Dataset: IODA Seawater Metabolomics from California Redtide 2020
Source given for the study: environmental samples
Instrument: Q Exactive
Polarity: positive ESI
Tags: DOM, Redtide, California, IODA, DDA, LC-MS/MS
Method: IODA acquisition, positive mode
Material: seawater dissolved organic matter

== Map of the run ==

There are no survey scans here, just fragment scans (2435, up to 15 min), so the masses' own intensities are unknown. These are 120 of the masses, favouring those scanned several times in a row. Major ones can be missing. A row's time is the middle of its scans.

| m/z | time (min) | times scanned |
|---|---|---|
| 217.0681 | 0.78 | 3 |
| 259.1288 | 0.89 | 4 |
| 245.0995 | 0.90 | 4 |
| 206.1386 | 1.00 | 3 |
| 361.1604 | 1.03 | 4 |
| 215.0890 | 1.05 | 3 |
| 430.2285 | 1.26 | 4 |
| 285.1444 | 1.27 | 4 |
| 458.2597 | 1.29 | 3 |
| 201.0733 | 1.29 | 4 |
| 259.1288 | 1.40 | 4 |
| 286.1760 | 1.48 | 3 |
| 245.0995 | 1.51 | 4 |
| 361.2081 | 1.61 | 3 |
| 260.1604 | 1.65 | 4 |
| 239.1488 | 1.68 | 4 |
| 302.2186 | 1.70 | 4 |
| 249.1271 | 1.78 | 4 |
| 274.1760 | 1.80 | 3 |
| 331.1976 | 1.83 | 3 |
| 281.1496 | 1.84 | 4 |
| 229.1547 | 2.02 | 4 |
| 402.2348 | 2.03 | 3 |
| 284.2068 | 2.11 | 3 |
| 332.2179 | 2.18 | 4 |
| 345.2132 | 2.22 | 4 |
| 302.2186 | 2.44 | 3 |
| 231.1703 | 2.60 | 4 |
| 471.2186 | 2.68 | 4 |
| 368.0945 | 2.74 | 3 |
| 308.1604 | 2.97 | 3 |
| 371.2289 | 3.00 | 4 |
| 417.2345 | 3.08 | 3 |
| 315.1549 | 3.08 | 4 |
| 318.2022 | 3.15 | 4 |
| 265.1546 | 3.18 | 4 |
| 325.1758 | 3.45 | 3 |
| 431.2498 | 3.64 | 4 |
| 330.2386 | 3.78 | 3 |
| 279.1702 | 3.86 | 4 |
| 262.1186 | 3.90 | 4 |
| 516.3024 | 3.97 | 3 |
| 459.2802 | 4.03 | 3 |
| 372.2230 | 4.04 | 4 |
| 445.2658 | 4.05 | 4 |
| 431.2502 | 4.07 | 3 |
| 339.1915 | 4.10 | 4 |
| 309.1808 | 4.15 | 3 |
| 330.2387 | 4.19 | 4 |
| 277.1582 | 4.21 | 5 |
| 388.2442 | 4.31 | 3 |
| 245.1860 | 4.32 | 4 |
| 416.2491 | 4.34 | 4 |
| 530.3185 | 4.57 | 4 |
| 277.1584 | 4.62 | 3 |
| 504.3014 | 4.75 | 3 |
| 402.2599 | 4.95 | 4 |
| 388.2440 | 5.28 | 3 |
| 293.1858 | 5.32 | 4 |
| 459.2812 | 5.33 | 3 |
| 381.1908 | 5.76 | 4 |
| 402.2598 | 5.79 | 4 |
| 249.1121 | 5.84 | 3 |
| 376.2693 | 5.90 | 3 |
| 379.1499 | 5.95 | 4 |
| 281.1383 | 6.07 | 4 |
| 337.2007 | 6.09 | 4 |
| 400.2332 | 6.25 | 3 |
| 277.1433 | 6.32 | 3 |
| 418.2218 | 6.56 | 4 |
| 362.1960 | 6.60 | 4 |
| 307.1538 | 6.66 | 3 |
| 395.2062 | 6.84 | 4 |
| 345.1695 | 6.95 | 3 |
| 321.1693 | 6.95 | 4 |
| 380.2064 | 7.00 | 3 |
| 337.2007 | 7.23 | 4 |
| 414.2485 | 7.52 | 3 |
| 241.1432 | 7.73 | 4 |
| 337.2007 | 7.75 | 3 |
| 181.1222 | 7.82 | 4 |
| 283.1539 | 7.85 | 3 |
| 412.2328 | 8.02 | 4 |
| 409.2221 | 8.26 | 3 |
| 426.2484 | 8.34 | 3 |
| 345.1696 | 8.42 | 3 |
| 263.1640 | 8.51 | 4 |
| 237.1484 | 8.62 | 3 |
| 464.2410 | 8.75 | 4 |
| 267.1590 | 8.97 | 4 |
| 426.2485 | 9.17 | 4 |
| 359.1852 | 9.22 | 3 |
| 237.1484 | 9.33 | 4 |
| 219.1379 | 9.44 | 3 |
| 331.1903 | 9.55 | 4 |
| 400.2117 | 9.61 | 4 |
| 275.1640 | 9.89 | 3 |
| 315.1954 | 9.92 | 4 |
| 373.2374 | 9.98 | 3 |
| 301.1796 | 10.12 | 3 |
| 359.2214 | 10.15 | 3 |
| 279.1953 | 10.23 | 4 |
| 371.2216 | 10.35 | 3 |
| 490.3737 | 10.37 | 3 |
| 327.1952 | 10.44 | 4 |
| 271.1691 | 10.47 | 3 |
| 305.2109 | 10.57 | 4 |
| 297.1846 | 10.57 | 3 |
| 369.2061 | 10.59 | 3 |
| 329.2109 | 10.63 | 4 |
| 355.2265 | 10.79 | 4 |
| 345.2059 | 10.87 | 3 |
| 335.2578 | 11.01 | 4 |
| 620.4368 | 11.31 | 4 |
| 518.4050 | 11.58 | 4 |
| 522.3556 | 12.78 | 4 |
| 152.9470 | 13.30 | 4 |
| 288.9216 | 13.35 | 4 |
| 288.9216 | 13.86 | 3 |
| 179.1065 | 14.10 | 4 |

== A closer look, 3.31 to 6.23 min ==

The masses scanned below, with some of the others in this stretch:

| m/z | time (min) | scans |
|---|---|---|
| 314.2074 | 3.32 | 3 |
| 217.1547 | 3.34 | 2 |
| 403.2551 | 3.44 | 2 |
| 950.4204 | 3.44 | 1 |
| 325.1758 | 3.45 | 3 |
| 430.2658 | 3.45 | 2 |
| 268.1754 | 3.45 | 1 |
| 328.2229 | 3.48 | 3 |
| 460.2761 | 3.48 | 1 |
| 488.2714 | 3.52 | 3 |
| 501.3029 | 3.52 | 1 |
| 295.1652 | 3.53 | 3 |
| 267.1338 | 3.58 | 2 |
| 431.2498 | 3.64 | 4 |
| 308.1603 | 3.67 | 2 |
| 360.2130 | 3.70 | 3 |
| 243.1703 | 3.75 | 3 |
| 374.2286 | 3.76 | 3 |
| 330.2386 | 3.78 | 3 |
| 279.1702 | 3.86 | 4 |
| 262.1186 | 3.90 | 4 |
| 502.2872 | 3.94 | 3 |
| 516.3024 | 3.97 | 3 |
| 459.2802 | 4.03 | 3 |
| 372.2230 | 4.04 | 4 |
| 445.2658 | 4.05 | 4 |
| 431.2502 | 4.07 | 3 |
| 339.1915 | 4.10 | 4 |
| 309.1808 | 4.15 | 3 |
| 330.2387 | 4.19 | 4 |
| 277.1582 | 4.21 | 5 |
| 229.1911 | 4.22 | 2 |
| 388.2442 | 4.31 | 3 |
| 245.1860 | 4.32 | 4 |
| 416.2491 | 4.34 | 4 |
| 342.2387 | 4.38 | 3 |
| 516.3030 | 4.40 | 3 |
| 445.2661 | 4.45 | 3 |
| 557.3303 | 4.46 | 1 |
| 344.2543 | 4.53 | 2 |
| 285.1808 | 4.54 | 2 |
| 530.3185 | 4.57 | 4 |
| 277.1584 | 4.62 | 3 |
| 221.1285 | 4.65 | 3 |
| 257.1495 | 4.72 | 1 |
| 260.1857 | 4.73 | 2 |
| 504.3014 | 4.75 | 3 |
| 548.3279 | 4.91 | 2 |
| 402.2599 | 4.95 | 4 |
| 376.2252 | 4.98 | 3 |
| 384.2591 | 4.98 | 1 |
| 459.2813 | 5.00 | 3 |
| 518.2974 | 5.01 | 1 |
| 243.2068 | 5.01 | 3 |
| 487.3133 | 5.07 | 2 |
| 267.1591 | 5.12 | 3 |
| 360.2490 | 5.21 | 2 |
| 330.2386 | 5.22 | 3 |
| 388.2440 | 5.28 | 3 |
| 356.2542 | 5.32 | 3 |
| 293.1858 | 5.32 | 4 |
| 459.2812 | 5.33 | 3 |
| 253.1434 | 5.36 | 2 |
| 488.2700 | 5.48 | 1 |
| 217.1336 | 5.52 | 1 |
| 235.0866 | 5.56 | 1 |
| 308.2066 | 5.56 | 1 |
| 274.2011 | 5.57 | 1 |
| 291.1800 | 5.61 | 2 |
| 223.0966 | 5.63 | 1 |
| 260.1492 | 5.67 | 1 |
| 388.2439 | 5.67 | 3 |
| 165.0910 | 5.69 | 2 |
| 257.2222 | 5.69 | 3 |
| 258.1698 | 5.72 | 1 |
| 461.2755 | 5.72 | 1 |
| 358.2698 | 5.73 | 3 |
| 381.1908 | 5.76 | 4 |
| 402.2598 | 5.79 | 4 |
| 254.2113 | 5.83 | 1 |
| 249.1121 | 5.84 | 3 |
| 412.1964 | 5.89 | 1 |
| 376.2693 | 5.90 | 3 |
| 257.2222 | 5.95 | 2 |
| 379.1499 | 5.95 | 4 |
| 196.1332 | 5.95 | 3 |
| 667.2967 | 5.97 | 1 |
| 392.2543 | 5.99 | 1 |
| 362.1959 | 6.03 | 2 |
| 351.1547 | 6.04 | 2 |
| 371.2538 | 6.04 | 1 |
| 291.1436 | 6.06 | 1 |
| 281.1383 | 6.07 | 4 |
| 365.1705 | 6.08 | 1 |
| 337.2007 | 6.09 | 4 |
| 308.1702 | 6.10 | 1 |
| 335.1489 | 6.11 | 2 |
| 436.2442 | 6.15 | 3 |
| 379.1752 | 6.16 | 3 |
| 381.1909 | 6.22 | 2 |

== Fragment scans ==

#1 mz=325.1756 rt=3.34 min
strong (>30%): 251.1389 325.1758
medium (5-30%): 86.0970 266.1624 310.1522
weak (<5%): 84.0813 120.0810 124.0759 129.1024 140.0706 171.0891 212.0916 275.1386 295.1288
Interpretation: Likely formula C16H24N2O5 ([M+H]+, ion C16H25N2O5+). A better scan would help confirm this. (p = 0.78).
Structure candidates for C16H24N2O5 [M+H]+, most likely first:
- 11% COC1=C(NC2=CCCCC2)CC(O)(CO)CC1=NCC(=O)O (in silico)
- 89% other
Peak formulas, by exact mass:
- 84.0813 C5H10N+
- 86.0970 C5H12N+
- 120.0810 C8H10N+
- 124.0759 C7H10NO+
- 129.1024 C6H13N2O+
- 140.0706 C7H10NO2+
- 212.0916 C10H14NO4+
- 251.1389 C13H19N2O3+ (C3H6O2 lost)
- 266.1624 C14H22N2O3+•
- 275.1386 C15H19N2O3+
- 295.1288 C14H19N2O5+ (C2H6 lost)
- 310.1522 C15H22N2O5+•
- 325.1758 precursor

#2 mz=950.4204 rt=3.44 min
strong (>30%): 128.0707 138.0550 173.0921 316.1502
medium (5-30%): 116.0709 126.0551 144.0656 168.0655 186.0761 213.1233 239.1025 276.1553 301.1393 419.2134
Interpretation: Likely formula C39H63N7O20 ([M+H]+, ion C39H64N7O20+). (p = 0.99).
Peak formulas, by exact mass:
- 116.0709 C5H10NO2+
- 126.0551 C6H8NO2+
- 128.0707 C6H10NO2+
- 138.0550 C7H8NO2+
- 144.0656 C6H10NO3+
- 168.0655 C8H10NO3+
- 173.0921 C7H13N2O3+
- 186.0761 C8H12NO4+
- 213.1233 C10H17N2O3+
- 239.1025 C11H15N2O4+
- 276.1553 C11H22N3O5+
- 301.1393 C13H21N2O6+
- 316.1502 C13H22N3O6+

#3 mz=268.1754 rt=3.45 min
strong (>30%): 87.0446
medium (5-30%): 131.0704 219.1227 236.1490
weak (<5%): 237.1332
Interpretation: Likely formula C11H22O6 ([M+NH4]+, ion C11H26NO6+). (p = 0.96).
Structure candidates for C11H22O6 [M+NH4]+, most likely first:
- 12% methyl 3-[2-[2-(2-methoxyethoxy)ethoxy]ethoxy]propanoate, COCCOCCOCCOCCC(=O)OC
- 88% other
Peak formulas, by exact mass:
- 87.0446 C4H7O2+
- 131.0704 C6H11O3+
- 219.1227 C10H19O5+
- 236.1490 C10H22NO5+ (CH4O lost)
- 237.1332 C10H21O6+ (CH5N lost)

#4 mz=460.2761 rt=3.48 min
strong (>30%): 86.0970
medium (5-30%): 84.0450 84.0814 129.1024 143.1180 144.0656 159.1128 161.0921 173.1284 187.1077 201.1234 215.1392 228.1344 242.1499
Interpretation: Likely formula C20H37N5O7 ([M+H]+, ion C20H38N5O7+). A better scan would help confirm this. (p = 0.80).
Peak formulas, by exact mass:
- 84.0450 C4H6NO+
- 84.0814 C5H10N+
- 86.0970 C5H12N+
- 129.1024 C6H13N2O+
- 143.1180 C7H15N2O+
- 144.0656 C6H10NO3+
- 159.1128 C7H15N2O2+
- 161.0921 C6H13N2O3+
- 173.1284 C8H17N2O2+
- 187.1077 C8H15N2O3+
- 201.1234 C9H17N2O3+
- 215.1392 C10H19N2O3+
- 228.1344 C10H18N3O3+
- 242.1499 C11H20N3O3+

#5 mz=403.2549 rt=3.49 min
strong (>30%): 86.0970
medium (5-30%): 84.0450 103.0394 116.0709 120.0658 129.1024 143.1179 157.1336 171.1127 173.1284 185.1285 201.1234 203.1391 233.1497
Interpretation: Ion formula probably C18H35N4O6+. (p = 0.60).
Peak formulas, by exact mass:
- 84.0450 C4H6NO+
- 86.0970 C5H12N+
- 103.0394 C4H7O3+
- 116.0709 C5H10NO2+
- 120.0658 C4H10NO3+
- 129.1024 C6H13N2O+
- 143.1179 C7H15N2O+
- 157.1336 C8H17N2O+
- 171.1127 C8H15N2O2+
- 173.1284 C8H17N2O2+
- 185.1285 C9H17N2O2+
- 201.1234 C9H17N2O3+
- 203.1391 C9H19N2O3+
- 233.1497 C10H21N2O4+

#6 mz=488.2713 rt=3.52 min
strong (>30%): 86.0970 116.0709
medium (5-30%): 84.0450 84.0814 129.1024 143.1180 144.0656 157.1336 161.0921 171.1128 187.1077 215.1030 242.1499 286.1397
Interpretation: Likely formula C21H37N5O8 ([M+H]+, ion C21H38N5O8+). A better scan would help confirm this. (p = 0.76).
Peak formulas, by exact mass:
- 84.0450 C4H6NO+
- 84.0814 C5H10N+
- 86.0970 C5H12N+
- 116.0709 C5H10NO2+
- 129.1024 C6H13N2O+
- 143.1180 C7H15N2O+
- 144.0656 C6H10NO3+
- 157.1336 C8H17N2O+
- 161.0921 C6H13N2O3+
- 171.1128 C8H15N2O2+
- 187.1077 C8H15N2O3+
- 215.1030 C9H15N2O4+
- 242.1499 C11H20N3O3+
- 286.1397 C12H20N3O5+

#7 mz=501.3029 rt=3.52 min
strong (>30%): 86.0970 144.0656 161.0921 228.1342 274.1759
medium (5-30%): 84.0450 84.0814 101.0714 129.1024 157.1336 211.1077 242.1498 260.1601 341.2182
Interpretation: Likely formula C22H40N6O7 ([M+H]+, ion C22H41N6O7+). (p = 0.72).
Peak formulas, by exact mass:
- 84.0450 C4H6NO+
- 84.0814 C5H10N+
- 86.0970 C5H12N+
- 101.0714 C4H9N2O+
- 129.1024 C6H13N2O+
- 144.0656 C6H10NO3+
- 157.1336 C8H17N2O+
- 161.0921 C6H13N2O3+
- 211.1077 C10H15N2O3+
- 228.1342 C10H18N3O3+
- 242.1498 C11H20N3O3+
- 260.1601 C11H22N3O4+
- 274.1759 C12H24N3O4+
- 341.2182 C16H29N4O4+

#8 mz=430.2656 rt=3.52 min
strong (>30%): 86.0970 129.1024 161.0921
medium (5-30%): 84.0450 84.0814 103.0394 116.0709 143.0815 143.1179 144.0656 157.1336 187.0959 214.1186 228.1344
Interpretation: Ion formula probably C19H36N5O6+. (p = 0.72).
Peak formulas, by exact mass:
- 84.0450 C4H6NO+
- 84.0814 C5H10N+
- 86.0970 C5H12N+
- 103.0394 C4H7O3+
- 116.0709 C5H10NO2+
- 129.1024 C6H13N2O+
- 143.0815 C6H11N2O2+
- 143.1179 C7H15N2O+
- 144.0656 C6H10NO3+
- 157.1336 C8H17N2O+
- 161.0921 C6H13N2O3+
- 187.0959 C9H15O4+
- 214.1186 C9H16N3O3+
- 228.1344 C10H18N3O3+

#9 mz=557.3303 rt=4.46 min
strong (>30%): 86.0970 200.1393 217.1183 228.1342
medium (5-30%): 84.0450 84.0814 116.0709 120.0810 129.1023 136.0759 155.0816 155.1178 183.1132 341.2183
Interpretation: Likely formula C25H44N6O8 ([M+H]+, ion C25H45N6O8+). (p = 0.88). Class: Polypeptides.
Peak formulas, by exact mass:
- 84.0450 C4H6NO+
- 84.0814 C5H10N+
- 86.0970 C5H12N+
- 116.0709 C5H10NO2+
- 120.0810 C8H10N+
- 129.1023 C6H13N2O+
- 136.0759 C8H10NO+
- 155.0816 C7H11N2O2+
- 155.1178 C8H15N2O+
- 183.1132 C9H15N2O2+
- 200.1393 C9H18N3O2+
- 217.1183 C9H17N2O4+
- 228.1342 C10H18N3O3+
- 341.2183 C16H29N4O4+

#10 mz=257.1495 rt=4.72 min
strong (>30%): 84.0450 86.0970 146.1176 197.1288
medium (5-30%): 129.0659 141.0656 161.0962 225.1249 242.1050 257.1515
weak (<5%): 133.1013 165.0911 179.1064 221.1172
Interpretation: Likely formula C12H20N2O4 ([M+H]+, ion C12H21N2O4+). (p = 0.81). Class: Carboxylic acids and derivatives.
Peak formulas, by exact mass:
- 84.0450 C4H6NO+
- 86.0970 C5H12N+
- 129.0659 C5H9N2O2+
- 141.0656 C6H9N2O2+
- 146.1176 C7H16NO2+
- 161.0962 C11H13O+
- 165.0911 C10H13O2+ (C2H8N2O2 lost)
- 179.1064 C11H15O2+ (CH6N2O2 lost)
- 197.1288 C10H17N2O2+ (C2H4O2 lost)
- 257.1515 precursor

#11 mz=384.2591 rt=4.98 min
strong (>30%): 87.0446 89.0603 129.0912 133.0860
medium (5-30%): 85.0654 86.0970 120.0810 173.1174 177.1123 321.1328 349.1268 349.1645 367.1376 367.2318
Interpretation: Tentatively C=CCOCCOCCOCCOCCOCCOCCOCCO (C17H34O8, [M+NH4]+). (p = 0.60). Class: Organooxygen compounds.
Structure candidates for C17H34O8 [M+NH4]+, most likely first:
- 60% C=CCOCCOCCOCCOCCOCCOCCOCCO
- 7% C=C(C)OCCOCCOCCOCCOCCOCCOCCO
- 33% other
Peak formulas, by exact mass:
- 85.0654 C5H9O+
- 87.0446 C4H7O2+
- 89.0603 C4H9O2+
- 129.0912 C7H13O2+
- 173.1174 C9H17O3+
- 177.1123 C8H17O4+
- 367.2318 C17H35O8+ (NH3 lost)

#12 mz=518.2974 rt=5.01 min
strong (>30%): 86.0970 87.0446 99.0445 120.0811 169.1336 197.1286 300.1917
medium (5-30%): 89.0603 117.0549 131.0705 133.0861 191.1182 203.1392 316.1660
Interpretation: Small ions: 169.1336 C9H17N2O+, 131.0705 C6H11O3+, 120.0811 C8H10N+, 117.0549 C5H9O3+, 99.0445 C5H7O2+. Often a marker: 120.0811 (phenylalanine immonium); isomers are possible.

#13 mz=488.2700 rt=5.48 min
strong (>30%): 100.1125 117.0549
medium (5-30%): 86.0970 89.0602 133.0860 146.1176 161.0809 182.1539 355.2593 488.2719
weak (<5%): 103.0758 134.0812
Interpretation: Ion formula C20H42NO12+; adduct and structure open. (p = 0.98). Class: Carboxylic acids and derivatives.
Peak formulas, by exact mass:
- 89.0602 C4H9O2+
- 103.0758 C5H11O2+
- 117.0549 C5H9O3+
- 161.0809 C7H13O4+
- 182.1539 C11H20NO+
- 488.2719 precursor

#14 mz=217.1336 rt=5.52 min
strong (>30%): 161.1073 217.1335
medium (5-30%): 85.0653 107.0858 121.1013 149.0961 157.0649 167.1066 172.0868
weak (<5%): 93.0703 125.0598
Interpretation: Ion formula C13H17N2O+; adduct and structure open. (p = 0.95).
Peak formulas, by exact mass:
- 85.0653 C5H9O+
- 93.0703 C7H9+
- 107.0858 C8H11+
- 157.0649 C11H9O+ (C2H8N2 lost)
- 161.1073 C10H13N2+ (C3H4O lost)
- 217.1335 precursor

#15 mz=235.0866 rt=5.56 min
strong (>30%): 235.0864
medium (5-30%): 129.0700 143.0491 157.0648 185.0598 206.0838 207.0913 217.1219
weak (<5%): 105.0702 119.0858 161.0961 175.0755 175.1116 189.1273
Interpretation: Ion formula probably C15H11N2O+. This spectrum alone may not be enough to confirm it.

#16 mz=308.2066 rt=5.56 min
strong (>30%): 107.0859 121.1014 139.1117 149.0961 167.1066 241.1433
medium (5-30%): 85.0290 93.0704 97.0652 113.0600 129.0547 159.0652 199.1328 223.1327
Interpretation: Likely formula C14H26O6 ([M+NH4]+, ion C14H30NO6+). (p = 0.97).
Peak formulas, by exact mass:
- 85.0290 C4H5O2+
- 93.0704 C7H9+
- 97.0652 C6H9O+
- 107.0859 C8H11+
- 113.0600 C6H9O2+
- 129.0547 C6H9O3+
- 139.1117 C9H15O+
- 159.0652 C7H11O4+
- 167.1066 C10H15O2+
- 199.1328 C11H19O3+
- 223.1327 C13H19O3+
- 241.1433 C13H21O4+

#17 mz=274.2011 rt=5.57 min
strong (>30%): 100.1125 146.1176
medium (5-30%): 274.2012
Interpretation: Ion formula C14H28NO4+; adduct and structure open. (p = 0.99).
Peak formulas, by exact mass:
- 100.1125 C6H14N+
- 146.1176 C7H16NO2+
- 274.2012 precursor

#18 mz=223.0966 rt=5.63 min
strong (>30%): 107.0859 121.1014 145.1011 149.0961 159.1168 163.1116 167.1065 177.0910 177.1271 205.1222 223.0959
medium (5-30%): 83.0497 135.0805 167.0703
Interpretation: Ion formula C12H15O4+; adduct and structure open. (p = 1.00).
Peak formulas, by exact mass:
- 83.0497 C5H7O+
- 107.0859 C8H11+
- 167.0703 C9H11O3+ (C3H4O lost)
- 167.1065 C10H15O2+ (C2O2 lost)
- 177.0910 C11H13O2+ (CH2O2 lost)
- 223.0959 precursor

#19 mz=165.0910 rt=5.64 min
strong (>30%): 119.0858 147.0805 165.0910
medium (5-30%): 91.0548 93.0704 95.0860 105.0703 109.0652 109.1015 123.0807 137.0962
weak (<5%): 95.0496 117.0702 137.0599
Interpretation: Ion formula C10H13O2+; adduct and structure open. (p = 1.00).
Peak formulas, by exact mass:
- 91.0548 C7H7+ (C3H6O2 lost)
- 93.0704 C7H9+ (C3H4O2 lost)
- 95.0496 C6H7O+ (C4H6O lost)
- 95.0860 C7H11+ (C3H2O2 lost)
- 105.0703 C8H9+ (C2H4O2 lost)
- 109.0652 C7H9O+ (C3H4O lost)
- 109.1015 C8H13+ (C2O2 lost)
- 117.0702 C9H9+ (CH4O2 lost)
- 119.0858 C9H11+ (CH2O2 lost)
- 123.0807 C8H11O+ (C2H2O lost)
- 137.0599 C8H9O2+ (C2H4 lost)
- 137.0962 C9H13O+ (CO lost)
- 147.0805 C10H11O+ (H2O lost)
- 165.0910 precursor

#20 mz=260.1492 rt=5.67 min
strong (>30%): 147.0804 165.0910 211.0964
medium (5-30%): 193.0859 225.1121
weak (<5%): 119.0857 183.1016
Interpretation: Ion formula C12H22NO5+; adduct and structure open. (p = 1.00).
Peak formulas, by exact mass:
- 119.0857 C9H11+
- 147.0804 C10H11O+
- 165.0910 C10H13O2+
- 183.1016 C10H15O3+ (C2H7NO2 lost)
- 193.0859 C11H13O3+
- 211.0964 C11H15O4+
- 225.1121 C12H17O4+ (H2O + NH3 lost)

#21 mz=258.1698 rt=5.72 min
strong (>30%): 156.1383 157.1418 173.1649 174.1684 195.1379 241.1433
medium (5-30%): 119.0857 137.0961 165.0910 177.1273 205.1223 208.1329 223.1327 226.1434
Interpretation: Ion formula probably C13H24NO4+.

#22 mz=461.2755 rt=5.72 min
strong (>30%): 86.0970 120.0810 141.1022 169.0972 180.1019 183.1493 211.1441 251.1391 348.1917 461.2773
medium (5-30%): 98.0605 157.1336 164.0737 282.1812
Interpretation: Likely formula C24H36N4O5 ([M+H]+, ion C24H37N4O5+). (p = 0.94). Class: Polypeptides.
Structure candidates for C24H36N4O5 [M+H]+, most likely first:
- 10% COC(=O)C(Cc1ccccc1)NC(=O)C(C)NC(=O)C1CCCN1C(=O)C(N)CC(C)C (in silico)
- 5% CCC(C)C(N)C(=O)N1CCCC1C(=O)NC(C)C(=O)NC(Cc1ccccc1)C(=O)OC (in silico)
- 85% other
Peak formulas, by exact mass:
- 86.0970 C5H12N+
- 98.0605 C5H8NO+
- 120.0810 C8H10N+
- 141.1022 C7H13N2O+
- 157.1336 C8H17N2O+
- 169.0972 C8H13N2O2+
- 180.1019 C10H14NO2+
- 183.1493 C10H19N2O+
- 211.1441 C11H19N2O2+
- 251.1391 C13H19N2O3+
- 282.1812 C14H24N3O3+
- 348.1917 C18H26N3O4+
- 461.2773 precursor

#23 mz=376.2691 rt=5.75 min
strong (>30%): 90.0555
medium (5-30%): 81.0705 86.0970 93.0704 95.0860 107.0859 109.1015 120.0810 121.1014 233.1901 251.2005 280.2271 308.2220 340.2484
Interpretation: Likely formula C19H37NO6 ([M+H]+, ion C19H38NO6+). (p = 0.97). Class: Carboxylic acids and derivatives.
Peak formulas, by exact mass:
- 81.0705 C6H9+
- 86.0970 C5H12N+
- 90.0555 C3H8NO2+
- 93.0704 C7H9+
- 95.0860 C7H11+
- 107.0859 C8H11+
- 109.1015 C8H13+
- 120.0810 C8H10N+
- 233.1901 C16H25O+
- 251.2005 C16H27O2+
- 280.2271 C17H30NO2+
- 308.2220 C18H30NO3+
- 340.2484 C19H34NO4+ (2 H2O lost)

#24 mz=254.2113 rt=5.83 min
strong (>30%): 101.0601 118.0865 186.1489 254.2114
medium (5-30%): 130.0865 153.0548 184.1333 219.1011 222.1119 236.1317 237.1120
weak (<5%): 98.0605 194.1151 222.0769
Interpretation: Ion formula C15H28NO2+; adduct and structure open. (p = 1.00).
Peak formulas, by exact mass:
- 98.0605 C5H8NO+
- 101.0601 C5H9O2+
- 118.0865 C5H12NO2+
- 130.0865 C6H12NO2+
- 184.1333 C10H18NO2+ (C5H10 lost)
- 186.1489 C10H20NO2+ (C5H8 lost)
- 254.2114 precursor

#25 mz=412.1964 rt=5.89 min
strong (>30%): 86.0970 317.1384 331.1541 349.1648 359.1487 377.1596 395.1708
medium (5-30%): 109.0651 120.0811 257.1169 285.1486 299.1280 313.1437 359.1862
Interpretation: Ion formula C20H30NO8+; adduct and structure open. (p = 1.00).
Peak formulas, by exact mass:
- 109.0651 C7H9O+
- 285.1486 C18H21O3+
- 299.1280 C18H19O4+
- 313.1437 C19H21O4+
- 317.1384 C18H21O5+
- 331.1541 C19H23O5+
- 349.1648 C19H25O6+ (CH5NO2 lost)
- 359.1487 C20H23O6+ (2 H2O + NH3 lost)
- 377.1596 C20H25O7+ (H2O + NH3 lost)
- 395.1708 C20H27O8+ (NH3 lost)

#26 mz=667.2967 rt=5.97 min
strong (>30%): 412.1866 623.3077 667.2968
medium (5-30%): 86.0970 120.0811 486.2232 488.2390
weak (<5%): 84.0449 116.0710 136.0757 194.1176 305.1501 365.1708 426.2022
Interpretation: Mass differences fit CO2 to 623.3077. Small ions: 120.0811 C8H10N+, 116.0710 C5H10NO2+.

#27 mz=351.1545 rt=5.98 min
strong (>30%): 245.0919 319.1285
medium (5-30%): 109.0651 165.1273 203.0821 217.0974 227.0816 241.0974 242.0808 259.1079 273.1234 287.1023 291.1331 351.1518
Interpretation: Ion formula C17H23N2O6+; adduct and structure open. (p = 0.98).
Peak formulas, by exact mass:
- 109.0651 C7H9O+
- 165.1273 C11H17O+
- 203.0821 C11H11N2O2+
- 217.0974 C12H13N2O2+
- 241.0974 C14H13N2O2+
- 242.0808 C14H12NO3+
- 245.0919 C13H13N2O3+
- 259.1079 C14H15N2O3+ (C3H8O3 lost)
- 273.1234 C15H17N2O3+ (C2H6O3 lost)
- 287.1023 C15H15N2O4+
- 319.1285 C16H19N2O5+ (CH4O lost)
- 351.1518 precursor

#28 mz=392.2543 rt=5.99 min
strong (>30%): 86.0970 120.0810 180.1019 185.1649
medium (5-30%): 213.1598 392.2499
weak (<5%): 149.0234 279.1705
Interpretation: Likely formula C21H33N3O4 ([M+H]+, ion C21H34N3O4+). (p = 0.99). Class: Polypeptides.
Peak formulas, by exact mass:
- 86.0970 C5H12N+
- 120.0810 C8H10N+
- 149.0234 C8H5O3+
- 180.1019 C10H14NO2+
- 185.1649 C10H21N2O+
- 213.1598 C11H21N2O2+
- 279.1705 C15H23N2O3+
- 392.2499 precursor

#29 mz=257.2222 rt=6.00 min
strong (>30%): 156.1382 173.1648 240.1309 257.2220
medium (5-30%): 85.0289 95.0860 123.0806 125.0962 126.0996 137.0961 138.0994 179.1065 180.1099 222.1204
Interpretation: Likely formula C14H28N2O2 ([M+H]+, ion C14H29N2O2+). A better scan would help confirm this. (p = 0.92).
Peak formulas, by exact mass:
- 85.0289 C4H5O2+
- 95.0860 C7H11+
- 123.0806 C8H11O+
- 125.0962 C8H13O+
- 137.0961 C9H13O+
- 156.1382 C9H18NO+
- 173.1648 C9H21N2O+ (C5H8O lost)
- 257.2220 precursor

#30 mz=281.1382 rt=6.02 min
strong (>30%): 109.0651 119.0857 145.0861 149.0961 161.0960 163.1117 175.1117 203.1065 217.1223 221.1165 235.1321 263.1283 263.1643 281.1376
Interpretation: Ion formula C15H21O5+; adduct and structure open. (p = 1.00).
Peak formulas, by exact mass:
- 109.0651 C7H9O+
- 119.0857 C9H11+
- 161.0960 C11H13O+
- 163.1117 C11H15O+
- 175.1117 C12H15O+
- 203.1065 C13H15O2+ (C2H6O3 lost)
- 217.1223 C14H17O2+ (CH2O2 + H2O lost)
- 221.1165 C13H17O3+ (C2H4O2 lost)
- 235.1321 C14H19O3+ (CH2O2 lost)
- 263.1283 C15H19O4+ (H2O lost)
- 281.1376 precursor

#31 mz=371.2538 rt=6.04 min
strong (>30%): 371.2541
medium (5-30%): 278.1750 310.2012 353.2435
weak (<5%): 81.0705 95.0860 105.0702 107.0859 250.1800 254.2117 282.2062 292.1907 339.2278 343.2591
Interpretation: Ion formula C19H35N2O5+; adduct and structure open. (p = 0.94).
Peak formulas, by exact mass:
- 81.0705 C6H9+
- 95.0860 C7H11+
- 105.0702 C8H9+
- 107.0859 C8H11+
- 250.1800 C15H24NO2+
- 254.2117 C15H28NO2+
- 278.1750 C16H24NO3+
- 282.2062 C16H28NO3+ (C3H7NO2 lost)
- 292.1907 C17H26NO3+
- 310.2012 C17H28NO4+ (C2H7NO lost)
- 339.2278 C18H31N2O4+ (CH4O lost)
- 343.2591 C18H35N2O4+ (CO lost)
- 353.2435 C19H33N2O4+ (H2O lost)
- 371.2541 precursor

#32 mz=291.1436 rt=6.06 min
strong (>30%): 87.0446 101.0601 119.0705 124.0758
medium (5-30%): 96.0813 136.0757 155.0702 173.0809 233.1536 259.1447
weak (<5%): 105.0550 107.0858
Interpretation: Likely formula C13H22O7 ([M+H]+, ion C13H23O7+). (p = 0.97).
Peak formulas, by exact mass:
- 87.0446 C4H7O2+
- 101.0601 C5H9O2+
- 105.0550 C4H9O3+
- 107.0858 C8H11+
- 119.0705 C5H11O3+
- 155.0702 C8H11O3+
- 173.0809 C8H13O4+

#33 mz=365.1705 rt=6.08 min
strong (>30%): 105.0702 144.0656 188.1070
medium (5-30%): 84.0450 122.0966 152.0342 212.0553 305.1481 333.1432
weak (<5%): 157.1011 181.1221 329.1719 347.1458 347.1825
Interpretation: Likely formula C18H24N2O6 ([M+H]+, ion C18H25N2O6+). (p = 0.97). Class: Carboxylic acids and derivatives.
Peak formulas, by exact mass:
- 84.0450 C4H6NO+
- 105.0702 C8H9+
- 122.0966 C8H12N+
- 144.0656 C6H10NO3+
- 152.0342 C7H6NO3+
- 157.1011 C12H13+
- 181.1221 C11H17O2+
- 188.1070 C12H14NO+
- 212.0553 C9H10NO5+

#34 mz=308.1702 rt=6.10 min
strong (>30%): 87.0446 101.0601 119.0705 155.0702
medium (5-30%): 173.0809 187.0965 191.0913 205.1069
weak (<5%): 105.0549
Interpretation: Appears at about the same time as scan 32, and together they fit one molecule, C13H22O7, as [M+H]+ there and [M+NH4]+ here. Tentatively COC(=O)CC(C)OC(=O)CC(C)OC(=O)CC(C)O (C13H22O7, [M+NH4]+). (p = 0.51). Class: Carboxylic acids and derivatives.
Structure candidates for C13H22O7 [M+NH4]+, most likely first:
- 51% COC(=O)CC(C)OC(=O)CC(C)OC(=O)CC(C)O
- 49% other
Peak formulas, by exact mass:
- 87.0446 C4H7O2+
- 101.0601 C5H9O2+
- 105.0549 C4H9O3+
- 119.0705 C5H11O3+
- 155.0702 C8H11O3+
- 173.0809 C8H13O4+
- 187.0965 C9H15O4+
- 191.0913 C8H15O5+
- 205.1069 C9H17O5+

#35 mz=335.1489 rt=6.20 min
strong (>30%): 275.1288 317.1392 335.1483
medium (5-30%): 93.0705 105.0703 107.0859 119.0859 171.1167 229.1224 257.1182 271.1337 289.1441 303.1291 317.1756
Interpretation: Ion formula C18H23O6+; adduct and structure open. (p = 0.99).
Peak formulas, by exact mass:
- 93.0705 C7H9+
- 105.0703 C8H9+
- 107.0859 C8H11+
- 119.0859 C9H11+
- 171.1167 C13H15+
- 229.1224 C15H17O2+
- 257.1182 C16H17O3+ (C2H6O3 lost)
- 271.1337 C17H19O3+ (CH2O2 + H2O lost)
- 275.1288 C16H19O4+ (C2H4O2 lost)
- 289.1441 C17H21O4+ (CH2O2 lost)
- 317.1392 C18H21O5+ (H2O lost)
- 335.1483 precursor

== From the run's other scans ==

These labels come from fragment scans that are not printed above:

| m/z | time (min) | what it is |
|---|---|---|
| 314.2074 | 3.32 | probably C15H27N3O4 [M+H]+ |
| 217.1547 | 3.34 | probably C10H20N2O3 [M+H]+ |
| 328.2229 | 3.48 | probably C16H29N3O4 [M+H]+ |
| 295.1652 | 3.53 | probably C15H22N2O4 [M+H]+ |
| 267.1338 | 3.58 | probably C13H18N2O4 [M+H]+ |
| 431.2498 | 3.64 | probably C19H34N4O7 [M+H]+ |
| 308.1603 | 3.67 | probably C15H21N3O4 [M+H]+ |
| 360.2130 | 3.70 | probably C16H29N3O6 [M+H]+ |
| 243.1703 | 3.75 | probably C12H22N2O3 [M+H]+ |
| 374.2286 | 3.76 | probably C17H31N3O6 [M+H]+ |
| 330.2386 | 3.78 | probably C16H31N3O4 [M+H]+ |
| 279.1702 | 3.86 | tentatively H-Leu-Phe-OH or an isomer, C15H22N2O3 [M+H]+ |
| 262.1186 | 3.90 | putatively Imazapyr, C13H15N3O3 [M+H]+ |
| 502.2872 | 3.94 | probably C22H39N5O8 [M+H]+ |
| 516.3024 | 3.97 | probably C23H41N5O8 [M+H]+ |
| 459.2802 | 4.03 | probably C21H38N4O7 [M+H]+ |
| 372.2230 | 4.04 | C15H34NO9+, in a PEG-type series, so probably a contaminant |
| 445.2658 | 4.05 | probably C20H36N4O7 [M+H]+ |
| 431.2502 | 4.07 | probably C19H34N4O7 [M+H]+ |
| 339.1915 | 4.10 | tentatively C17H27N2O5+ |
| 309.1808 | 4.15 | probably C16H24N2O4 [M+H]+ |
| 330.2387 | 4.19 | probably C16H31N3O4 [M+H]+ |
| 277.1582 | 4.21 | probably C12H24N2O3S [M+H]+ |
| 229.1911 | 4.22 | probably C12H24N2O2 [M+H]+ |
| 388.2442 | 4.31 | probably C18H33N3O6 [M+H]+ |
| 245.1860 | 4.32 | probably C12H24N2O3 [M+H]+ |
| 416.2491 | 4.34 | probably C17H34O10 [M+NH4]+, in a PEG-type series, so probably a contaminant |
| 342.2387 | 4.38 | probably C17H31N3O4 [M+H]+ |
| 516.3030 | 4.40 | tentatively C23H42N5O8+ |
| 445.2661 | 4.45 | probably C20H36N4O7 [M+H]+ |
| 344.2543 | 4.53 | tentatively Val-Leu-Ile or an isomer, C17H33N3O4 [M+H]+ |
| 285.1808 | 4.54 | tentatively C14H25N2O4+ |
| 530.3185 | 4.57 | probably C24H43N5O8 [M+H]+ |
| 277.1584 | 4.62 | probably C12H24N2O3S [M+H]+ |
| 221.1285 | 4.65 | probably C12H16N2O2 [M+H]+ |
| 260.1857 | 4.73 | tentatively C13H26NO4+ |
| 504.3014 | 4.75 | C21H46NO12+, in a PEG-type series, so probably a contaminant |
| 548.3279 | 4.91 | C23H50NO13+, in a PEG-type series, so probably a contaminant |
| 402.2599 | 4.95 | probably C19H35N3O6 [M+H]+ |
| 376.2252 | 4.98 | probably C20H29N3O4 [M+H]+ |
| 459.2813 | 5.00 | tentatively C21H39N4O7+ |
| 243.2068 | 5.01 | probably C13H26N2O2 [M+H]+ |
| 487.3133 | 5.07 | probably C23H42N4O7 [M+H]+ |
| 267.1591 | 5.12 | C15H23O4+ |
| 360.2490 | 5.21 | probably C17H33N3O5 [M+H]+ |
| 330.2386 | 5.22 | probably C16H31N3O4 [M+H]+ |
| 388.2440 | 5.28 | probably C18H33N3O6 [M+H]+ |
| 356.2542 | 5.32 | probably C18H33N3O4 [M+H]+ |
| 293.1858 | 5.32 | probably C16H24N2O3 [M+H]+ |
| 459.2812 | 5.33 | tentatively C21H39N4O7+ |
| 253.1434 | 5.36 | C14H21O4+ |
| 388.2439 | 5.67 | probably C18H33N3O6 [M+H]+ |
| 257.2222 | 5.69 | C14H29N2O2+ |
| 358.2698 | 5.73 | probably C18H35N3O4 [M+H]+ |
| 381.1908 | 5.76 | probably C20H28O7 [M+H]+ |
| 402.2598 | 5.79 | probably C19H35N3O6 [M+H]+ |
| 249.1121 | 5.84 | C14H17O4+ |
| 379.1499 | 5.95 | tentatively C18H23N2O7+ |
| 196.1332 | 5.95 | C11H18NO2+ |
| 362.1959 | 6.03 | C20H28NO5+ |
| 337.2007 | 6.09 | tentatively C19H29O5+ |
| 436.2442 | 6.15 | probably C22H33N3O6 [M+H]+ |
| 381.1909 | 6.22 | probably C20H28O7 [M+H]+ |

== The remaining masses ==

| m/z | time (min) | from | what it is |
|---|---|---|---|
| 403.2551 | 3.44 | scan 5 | tentatively C18H35N4O6+ |
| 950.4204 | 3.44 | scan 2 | probably C39H63N7O20 [M+H]+ |
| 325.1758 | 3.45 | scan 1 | probably C16H24N2O5 [M+H]+ |
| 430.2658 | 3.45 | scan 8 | tentatively C19H36N5O6+ |
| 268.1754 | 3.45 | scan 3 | probably C11H22O6 [M+NH4]+ |
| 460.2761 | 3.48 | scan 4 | probably C20H37N5O7 [M+H]+ |
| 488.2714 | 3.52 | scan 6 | probably C21H37N5O8 [M+H]+ |
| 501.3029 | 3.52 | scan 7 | probably C22H40N6O7 [M+H]+ |
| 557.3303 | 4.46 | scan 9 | probably C25H44N6O8 [M+H]+ |
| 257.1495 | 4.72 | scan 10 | probably C12H20N2O4 [M+H]+ |
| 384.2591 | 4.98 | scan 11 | tentatively C=CCOCCOCCOCCOCCOCCOCCOCCO, C17H34O8 [M+NH4]+, usually a lab contaminant |
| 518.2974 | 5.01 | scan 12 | unknown |
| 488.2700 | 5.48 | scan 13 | C20H42NO12+ |
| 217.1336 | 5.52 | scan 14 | C13H17N2O+ |
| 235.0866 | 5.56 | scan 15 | tentatively C15H11N2O+ |
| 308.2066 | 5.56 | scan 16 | probably C14H26O6 [M+NH4]+ |
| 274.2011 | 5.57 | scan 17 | C14H28NO4+ |
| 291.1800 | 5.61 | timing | probably [M+H]+ of the molecule that gives 308.2066 (C14H26O6) |
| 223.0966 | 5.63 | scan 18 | C12H15O4+ |
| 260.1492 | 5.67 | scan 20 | C12H22NO5+ |
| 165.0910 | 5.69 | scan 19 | C10H13O2+ |
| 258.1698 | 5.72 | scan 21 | tentatively C13H24NO4+ |
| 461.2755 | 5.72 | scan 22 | probably C24H36N4O5 [M+H]+ |
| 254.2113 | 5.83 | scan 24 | C15H28NO2+ |
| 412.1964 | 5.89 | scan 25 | C20H30NO8+ |
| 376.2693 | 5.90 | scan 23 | probably C19H37NO6 [M+H]+ |
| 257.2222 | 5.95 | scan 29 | probably C14H28N2O2 [M+H]+ |
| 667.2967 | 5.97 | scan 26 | unknown |
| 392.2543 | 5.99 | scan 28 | probably C21H33N3O4 [M+H]+ |
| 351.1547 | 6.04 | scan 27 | C17H23N2O6+ |
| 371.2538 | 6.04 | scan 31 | C19H35N2O5+ |
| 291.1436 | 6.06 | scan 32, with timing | probably [M+H]+ of the molecule that gives 308.1702 (tentatively COC(=O)CC(C)OC(=O)CC(C)OC(=O)CC(C)O) |
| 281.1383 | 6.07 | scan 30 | C15H21O5+ |
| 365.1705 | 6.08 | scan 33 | probably C18H24N2O6 [M+H]+ |
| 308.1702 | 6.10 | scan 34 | tentatively COC(=O)CC(C)OC(=O)CC(C)OC(=O)CC(C)O, C13H22O7 [M+NH4]+ |
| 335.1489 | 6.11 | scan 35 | C18H23O6+ |
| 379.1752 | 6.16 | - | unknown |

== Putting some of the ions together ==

- At 5.56 min, 2 masses probably come from one molecule, C14H26O6: 308.2066 [M+NH4]+ and 291.1800 [M+H]+.
- At 6.10 min, 2 masses probably come from one molecule, tentatively COC(=O)CC(C)OC(=O)CC(C)OC(=O)CC(C)O (C13H22O7): 308.1702 [M+NH4]+ and 291.1436 [M+H]+.